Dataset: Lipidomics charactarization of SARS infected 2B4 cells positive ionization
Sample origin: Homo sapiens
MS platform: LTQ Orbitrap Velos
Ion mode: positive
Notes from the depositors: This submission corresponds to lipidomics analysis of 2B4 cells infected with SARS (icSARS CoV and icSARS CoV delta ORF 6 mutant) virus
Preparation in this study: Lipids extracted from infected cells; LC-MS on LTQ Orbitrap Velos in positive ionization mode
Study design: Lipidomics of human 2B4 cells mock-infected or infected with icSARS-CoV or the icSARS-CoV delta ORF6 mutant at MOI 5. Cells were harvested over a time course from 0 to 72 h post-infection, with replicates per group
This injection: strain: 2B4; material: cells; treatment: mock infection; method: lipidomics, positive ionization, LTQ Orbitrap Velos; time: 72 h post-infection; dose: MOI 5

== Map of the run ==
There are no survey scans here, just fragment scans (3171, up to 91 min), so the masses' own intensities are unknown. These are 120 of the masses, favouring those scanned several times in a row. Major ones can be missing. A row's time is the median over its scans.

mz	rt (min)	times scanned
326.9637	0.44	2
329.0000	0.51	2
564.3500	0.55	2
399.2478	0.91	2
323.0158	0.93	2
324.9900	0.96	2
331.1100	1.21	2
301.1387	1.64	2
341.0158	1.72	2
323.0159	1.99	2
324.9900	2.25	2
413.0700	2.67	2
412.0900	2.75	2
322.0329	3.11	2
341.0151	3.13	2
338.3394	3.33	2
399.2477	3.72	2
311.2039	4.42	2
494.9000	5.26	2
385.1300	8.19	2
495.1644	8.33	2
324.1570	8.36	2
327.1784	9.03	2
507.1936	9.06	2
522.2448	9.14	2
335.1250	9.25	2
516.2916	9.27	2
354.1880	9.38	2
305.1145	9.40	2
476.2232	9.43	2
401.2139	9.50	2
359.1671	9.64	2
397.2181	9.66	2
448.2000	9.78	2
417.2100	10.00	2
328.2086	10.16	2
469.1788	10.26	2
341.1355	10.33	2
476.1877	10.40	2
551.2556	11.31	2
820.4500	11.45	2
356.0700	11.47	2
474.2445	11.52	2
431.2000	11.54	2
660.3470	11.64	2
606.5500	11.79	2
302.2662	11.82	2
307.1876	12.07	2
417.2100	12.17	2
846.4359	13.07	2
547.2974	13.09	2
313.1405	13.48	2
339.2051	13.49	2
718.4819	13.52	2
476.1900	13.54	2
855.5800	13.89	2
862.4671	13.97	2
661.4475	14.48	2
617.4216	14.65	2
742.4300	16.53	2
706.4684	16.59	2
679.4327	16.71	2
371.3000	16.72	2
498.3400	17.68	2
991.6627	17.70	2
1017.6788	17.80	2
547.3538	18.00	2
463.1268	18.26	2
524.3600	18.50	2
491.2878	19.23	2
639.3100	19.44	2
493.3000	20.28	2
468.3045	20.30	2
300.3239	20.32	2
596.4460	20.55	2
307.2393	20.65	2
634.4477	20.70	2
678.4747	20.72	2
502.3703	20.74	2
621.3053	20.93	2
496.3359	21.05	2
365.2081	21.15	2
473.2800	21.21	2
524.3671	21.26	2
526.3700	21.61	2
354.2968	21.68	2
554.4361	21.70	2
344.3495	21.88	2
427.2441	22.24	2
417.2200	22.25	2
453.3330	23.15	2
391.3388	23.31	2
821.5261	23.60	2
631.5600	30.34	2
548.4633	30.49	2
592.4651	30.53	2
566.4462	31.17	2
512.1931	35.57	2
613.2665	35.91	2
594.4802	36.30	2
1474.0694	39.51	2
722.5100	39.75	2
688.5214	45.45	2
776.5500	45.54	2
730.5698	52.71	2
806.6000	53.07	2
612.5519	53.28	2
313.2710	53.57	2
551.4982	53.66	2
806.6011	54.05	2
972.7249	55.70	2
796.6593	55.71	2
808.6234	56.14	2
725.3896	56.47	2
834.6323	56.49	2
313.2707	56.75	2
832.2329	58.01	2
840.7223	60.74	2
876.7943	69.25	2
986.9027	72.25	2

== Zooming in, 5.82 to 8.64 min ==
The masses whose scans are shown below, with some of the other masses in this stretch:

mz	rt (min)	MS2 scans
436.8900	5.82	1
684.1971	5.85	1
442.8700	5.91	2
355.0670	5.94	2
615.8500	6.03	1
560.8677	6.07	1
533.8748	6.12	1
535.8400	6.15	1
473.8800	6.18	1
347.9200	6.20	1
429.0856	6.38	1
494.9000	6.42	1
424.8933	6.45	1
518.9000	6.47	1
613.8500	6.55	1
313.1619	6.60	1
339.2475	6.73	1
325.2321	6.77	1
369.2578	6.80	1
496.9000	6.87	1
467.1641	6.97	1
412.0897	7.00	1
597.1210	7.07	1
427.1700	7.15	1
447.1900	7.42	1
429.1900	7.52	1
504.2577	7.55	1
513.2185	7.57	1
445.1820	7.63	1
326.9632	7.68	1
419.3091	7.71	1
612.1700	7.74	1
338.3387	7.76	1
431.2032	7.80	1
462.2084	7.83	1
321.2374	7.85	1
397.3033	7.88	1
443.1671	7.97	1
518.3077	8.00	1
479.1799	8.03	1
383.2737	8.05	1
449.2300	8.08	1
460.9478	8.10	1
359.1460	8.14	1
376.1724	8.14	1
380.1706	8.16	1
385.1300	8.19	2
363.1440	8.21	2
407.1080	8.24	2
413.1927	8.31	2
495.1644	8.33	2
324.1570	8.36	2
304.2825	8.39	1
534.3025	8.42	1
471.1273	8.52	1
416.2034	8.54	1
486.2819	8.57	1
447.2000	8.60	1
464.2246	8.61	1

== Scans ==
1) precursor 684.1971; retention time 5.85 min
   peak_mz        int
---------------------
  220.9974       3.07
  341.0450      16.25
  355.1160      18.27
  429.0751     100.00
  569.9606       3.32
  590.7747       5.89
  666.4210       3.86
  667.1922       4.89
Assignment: Likely siloxane background ion. This scan alone may not settle the call.

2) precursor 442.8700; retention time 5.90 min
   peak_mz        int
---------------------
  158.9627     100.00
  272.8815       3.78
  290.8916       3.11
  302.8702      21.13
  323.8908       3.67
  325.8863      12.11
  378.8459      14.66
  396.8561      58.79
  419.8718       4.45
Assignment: Likely inorganic or metal-containing ion.

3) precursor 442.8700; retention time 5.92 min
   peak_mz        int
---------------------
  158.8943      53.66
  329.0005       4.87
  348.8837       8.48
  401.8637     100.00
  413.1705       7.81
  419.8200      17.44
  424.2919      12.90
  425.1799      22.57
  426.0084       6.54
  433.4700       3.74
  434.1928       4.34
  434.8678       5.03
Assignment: Likely inorganic or metal-containing ion. This scan alone may not settle the call.

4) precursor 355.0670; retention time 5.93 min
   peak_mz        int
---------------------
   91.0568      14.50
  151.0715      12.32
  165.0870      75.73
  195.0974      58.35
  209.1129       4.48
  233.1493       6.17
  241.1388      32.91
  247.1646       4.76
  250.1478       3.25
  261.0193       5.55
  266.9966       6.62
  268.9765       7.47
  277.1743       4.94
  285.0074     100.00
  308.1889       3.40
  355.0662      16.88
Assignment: Likely siloxane background ion.

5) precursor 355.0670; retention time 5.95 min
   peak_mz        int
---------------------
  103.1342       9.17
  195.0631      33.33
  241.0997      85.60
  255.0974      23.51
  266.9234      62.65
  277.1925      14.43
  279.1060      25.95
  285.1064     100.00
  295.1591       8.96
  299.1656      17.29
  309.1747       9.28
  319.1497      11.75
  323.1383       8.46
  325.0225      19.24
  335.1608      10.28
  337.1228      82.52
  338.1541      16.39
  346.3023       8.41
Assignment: Likely siloxane background ion. This scan alone may not settle the call.

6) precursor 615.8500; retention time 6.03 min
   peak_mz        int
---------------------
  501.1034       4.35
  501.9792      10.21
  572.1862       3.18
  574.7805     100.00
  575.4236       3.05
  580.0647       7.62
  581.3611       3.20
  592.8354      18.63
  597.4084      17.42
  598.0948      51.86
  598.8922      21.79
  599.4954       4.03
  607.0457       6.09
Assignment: Likely inorganic or metal-containing ion. This scan alone may not settle the call.

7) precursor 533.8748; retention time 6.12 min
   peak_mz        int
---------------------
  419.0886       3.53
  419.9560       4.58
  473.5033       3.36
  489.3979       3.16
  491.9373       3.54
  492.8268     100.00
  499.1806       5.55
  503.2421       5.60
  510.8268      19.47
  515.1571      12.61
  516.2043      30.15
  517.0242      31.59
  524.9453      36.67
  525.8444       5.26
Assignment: Likely inorganic or metal-containing ion. This scan alone may not settle the call.

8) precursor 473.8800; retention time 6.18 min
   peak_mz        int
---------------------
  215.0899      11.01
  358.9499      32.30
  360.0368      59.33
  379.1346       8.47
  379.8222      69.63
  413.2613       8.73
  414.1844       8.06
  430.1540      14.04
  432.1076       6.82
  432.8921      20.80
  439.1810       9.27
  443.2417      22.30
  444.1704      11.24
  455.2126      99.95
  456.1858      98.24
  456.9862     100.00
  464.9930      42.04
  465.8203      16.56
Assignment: Likely inorganic or metal-containing ion. This scan alone may not settle the call.

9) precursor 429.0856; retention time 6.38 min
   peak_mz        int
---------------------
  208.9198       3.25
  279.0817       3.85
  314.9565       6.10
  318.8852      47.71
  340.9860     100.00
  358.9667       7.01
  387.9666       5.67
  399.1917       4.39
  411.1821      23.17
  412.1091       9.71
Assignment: Likely siloxane background ion. This scan alone may not settle the call.

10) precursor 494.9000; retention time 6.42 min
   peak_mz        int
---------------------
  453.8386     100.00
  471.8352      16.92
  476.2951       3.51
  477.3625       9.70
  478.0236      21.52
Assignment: Likely inorganic or metal-containing ion. This scan alone may not settle the call.

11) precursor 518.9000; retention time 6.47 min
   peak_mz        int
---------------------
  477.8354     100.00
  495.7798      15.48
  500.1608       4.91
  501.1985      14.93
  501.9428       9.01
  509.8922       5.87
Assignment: Likely inorganic or metal-containing ion. This scan alone may not settle the call.

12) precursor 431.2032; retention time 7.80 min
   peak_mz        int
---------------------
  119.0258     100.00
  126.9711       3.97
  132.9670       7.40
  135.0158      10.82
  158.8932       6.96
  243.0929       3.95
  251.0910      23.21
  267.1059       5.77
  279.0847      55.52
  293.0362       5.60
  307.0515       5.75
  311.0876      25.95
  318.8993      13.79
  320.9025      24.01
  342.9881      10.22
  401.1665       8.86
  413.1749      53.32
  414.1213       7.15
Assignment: Ion formula probably C24H31O7+. This scan alone may not settle the call. Some main peaks are unassigned, so the spectrum may be mixed.

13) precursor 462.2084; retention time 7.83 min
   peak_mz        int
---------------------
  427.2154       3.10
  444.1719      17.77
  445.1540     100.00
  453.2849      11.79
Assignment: Ion formula probably C24H32NO8+. This ion alone may not settle the call. Some main peaks are unassigned, so the spectrum may be mixed.

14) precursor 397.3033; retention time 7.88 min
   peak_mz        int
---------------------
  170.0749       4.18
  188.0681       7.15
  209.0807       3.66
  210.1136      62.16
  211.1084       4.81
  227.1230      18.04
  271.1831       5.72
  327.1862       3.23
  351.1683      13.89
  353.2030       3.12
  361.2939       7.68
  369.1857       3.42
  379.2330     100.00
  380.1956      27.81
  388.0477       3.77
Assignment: The ion is C22H41N2O4+. This scan alone may not settle the call. Some main peaks are unassigned, so the spectrum may be mixed.

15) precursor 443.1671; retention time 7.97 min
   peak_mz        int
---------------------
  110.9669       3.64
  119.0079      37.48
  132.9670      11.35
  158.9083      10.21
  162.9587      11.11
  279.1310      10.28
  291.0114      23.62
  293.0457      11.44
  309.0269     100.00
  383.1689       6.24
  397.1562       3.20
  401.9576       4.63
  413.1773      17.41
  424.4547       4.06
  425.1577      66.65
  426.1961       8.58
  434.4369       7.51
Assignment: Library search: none. No confident formula. Mass differences fit H2O to 425.1577.

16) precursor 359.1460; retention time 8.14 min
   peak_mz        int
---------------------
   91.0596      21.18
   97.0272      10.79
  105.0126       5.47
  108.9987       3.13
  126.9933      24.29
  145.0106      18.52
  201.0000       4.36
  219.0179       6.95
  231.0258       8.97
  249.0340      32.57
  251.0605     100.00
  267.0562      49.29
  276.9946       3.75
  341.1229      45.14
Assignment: Ion formula probably C20H23O6+. This scan alone may not settle the call. Some main peaks are unassigned, so the spectrum may be mixed.

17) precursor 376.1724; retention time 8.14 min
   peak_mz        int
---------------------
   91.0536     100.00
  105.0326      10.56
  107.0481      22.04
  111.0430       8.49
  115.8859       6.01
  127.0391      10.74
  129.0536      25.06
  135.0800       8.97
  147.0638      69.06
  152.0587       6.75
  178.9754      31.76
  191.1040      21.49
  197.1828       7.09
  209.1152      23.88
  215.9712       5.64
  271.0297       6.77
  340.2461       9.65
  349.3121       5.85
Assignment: Assigned ions: 209.1152 C12H17O3+, 147.0638 C6H11O4+, 129.0536 C6H9O3+, 91.0536 C7H7+. Ion C20H26NO6+, likely [M+NH4]+ of C20H22O6; structure open.
Chance of each structure for C20H22O6 [M+NH4]+: 0.13 OCC(O)C1OC(c2ccccc2)OC2COC(c3ccccc3)OC21; 0.08 OC1COC(c2ccccc2)OC1C(O)C1COC(c2ccccc2)O1; 0.08 OCC1OC(c2ccccc2)OC2C(CO)OC(c3ccccc3)OC12; 0.07 OC(C1COC(c2ccccc2)O1)C(O)C1COC(c2ccccc2)O1; 0.05 OC1COC(c2ccccc2)OC(C2COC(c3ccccc3)O2)C1O; 0.59 none of these

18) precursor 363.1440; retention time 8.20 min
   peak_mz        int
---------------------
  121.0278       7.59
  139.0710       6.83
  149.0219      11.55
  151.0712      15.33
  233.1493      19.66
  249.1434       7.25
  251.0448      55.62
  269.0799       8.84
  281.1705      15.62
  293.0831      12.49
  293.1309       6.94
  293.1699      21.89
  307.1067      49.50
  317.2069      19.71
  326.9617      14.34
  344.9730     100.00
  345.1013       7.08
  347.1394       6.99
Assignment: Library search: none. No confident formula.

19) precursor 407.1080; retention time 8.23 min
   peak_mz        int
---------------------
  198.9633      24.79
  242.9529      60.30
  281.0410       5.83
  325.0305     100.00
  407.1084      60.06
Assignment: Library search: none. Candidate ion formulas, none certain: C15H23N2O9S+ 0.09.

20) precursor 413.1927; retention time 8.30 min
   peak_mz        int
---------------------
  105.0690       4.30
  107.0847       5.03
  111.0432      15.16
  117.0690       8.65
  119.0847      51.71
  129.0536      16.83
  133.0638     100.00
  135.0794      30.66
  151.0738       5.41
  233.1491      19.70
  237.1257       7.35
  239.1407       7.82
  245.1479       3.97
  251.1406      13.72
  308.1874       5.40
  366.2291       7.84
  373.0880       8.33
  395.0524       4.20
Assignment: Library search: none. Candidate ion formulas, none certain: C24H29O6+ 0.62. Assuming C24H29O6+: peaks explained: 133.0638 C9H9O+, 119.0847 C9H11+. Mass differences fit C6H10O5 to 251.1406.

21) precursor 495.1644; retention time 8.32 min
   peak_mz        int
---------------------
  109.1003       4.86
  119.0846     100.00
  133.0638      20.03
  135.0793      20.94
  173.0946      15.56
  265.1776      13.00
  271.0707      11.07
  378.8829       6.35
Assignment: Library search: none. Candidate ion formulas, none certain: C18H32NaO14+ 0.61. The first would be C18H32O14 as [M+Na]+. Assuming C18H32NaO14+: assigned product ions: 265.1776 C16H25O3+, 173.0946 C12H13O+, 135.0793 C9H11O+, 133.0638 C9H9O+, 119.0846 C9H11+, 109.1003 C8H13+.

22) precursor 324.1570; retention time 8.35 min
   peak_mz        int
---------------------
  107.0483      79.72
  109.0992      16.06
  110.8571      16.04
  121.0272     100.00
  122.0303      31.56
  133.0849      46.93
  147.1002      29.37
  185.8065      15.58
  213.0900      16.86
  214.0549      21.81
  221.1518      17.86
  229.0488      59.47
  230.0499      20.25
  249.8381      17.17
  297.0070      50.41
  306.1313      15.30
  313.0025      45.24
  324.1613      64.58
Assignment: Ion formula probably C20H22NO3+. This scan alone may not settle the call.

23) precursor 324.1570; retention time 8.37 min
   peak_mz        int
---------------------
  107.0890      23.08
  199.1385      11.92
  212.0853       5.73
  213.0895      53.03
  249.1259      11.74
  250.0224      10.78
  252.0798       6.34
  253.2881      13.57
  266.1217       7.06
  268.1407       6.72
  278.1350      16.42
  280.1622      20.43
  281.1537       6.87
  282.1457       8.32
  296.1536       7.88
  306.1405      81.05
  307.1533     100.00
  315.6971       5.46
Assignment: Assigned product ions: 249.1259 C18H17O+, 213.0895 C14H13O2+. Ion C20H22NO3+, likely [M+H]+ of C20H21NO3; structure open.

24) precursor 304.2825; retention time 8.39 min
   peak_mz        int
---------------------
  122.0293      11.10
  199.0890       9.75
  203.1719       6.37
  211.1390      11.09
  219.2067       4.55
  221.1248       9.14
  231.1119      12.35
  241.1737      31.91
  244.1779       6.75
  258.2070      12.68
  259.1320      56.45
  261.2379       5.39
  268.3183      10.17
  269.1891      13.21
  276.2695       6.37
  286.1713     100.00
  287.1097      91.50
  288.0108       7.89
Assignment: The ion is C17H38NO3+. This scan alone may not settle the call. Some main peaks are unassigned, so the spectrum may be mixed.

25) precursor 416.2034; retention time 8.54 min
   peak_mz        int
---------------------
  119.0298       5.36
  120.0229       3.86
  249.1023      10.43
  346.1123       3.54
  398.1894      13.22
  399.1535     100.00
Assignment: Ion formula probably C23H30NO6+. This scan alone may not settle the call. Some main peaks are unassigned, so the spectrum may be mixed.

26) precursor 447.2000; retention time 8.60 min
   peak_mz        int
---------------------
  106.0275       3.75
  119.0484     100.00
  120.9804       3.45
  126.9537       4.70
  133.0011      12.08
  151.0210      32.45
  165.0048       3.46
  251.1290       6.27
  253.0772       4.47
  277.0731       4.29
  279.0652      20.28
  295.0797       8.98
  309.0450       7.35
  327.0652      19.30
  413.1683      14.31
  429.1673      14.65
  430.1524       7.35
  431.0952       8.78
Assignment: Ion formula probably C24H31O8+. This scan alone may not settle the call. Some main peaks are unassigned, so the spectrum may be mixed.

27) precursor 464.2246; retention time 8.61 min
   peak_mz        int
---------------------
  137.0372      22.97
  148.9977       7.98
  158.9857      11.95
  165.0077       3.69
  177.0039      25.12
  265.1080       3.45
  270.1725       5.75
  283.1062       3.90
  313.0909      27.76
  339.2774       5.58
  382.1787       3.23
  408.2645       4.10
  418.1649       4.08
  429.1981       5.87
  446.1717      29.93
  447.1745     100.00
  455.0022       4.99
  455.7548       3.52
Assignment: Ion formula probably C24H34NO8+. This scan alone may not settle the call. Some main peaks are unassigned, so the spectrum may be mixed.

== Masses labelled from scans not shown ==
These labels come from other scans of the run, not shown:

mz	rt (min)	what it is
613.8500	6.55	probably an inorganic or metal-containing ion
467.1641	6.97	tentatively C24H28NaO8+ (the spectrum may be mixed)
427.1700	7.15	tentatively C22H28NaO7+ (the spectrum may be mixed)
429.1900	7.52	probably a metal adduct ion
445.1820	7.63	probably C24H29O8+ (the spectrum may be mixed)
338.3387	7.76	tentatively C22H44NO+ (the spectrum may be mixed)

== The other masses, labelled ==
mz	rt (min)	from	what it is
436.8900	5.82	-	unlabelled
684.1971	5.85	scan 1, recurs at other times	probably a siloxane background ion (perhaps background, or a peak's tail)
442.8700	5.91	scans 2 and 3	probably an inorganic or metal-containing ion
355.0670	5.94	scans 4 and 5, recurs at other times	probably a siloxane background ion (perhaps background, or a peak's tail)
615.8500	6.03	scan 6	probably an inorganic or metal-containing ion
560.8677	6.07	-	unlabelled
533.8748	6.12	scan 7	probably an inorganic or metal-containing ion
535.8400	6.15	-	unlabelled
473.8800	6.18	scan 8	probably an inorganic or metal-containing ion
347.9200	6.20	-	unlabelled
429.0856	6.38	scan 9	probably a siloxane background ion
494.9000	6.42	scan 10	probably an inorganic or metal-containing ion
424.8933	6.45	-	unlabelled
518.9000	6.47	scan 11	probably an inorganic or metal-containing ion
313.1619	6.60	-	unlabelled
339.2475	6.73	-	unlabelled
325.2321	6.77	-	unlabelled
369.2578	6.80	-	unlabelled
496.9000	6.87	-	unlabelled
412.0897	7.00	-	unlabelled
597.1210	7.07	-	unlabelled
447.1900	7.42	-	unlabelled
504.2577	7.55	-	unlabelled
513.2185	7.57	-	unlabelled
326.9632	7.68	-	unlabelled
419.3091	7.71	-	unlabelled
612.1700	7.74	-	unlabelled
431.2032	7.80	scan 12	tentatively C24H31O7+ (the spectrum may be mixed)
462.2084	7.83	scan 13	tentatively C24H32NO8+ (the spectrum may be mixed)
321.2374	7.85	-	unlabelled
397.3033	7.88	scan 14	probably C22H41N2O4+ (the spectrum may be mixed)
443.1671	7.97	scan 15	unlabelled
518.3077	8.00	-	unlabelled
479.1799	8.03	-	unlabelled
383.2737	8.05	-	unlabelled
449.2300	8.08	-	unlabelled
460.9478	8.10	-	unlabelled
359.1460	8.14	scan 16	tentatively C20H23O6+ (the spectrum may be mixed)
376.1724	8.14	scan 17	probably C20H22O6 [M+NH4]+
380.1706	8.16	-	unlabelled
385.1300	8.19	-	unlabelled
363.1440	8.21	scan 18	unlabelled
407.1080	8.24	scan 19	unlabelled
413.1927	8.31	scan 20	unlabelled
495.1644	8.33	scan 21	unlabelled
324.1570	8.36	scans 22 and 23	probably C20H21NO3 [M+H]+
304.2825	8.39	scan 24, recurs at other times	probably C17H38NO3+ (the spectrum may be mixed) (perhaps background, or a peak's tail)
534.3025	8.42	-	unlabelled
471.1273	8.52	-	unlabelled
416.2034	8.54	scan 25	tentatively C23H30NO6+ (the spectrum may be mixed)
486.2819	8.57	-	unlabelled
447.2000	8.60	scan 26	tentatively C24H31O8+ (the spectrum may be mixed)
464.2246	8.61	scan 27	tentatively C24H34NO8+ (the spectrum may be mixed)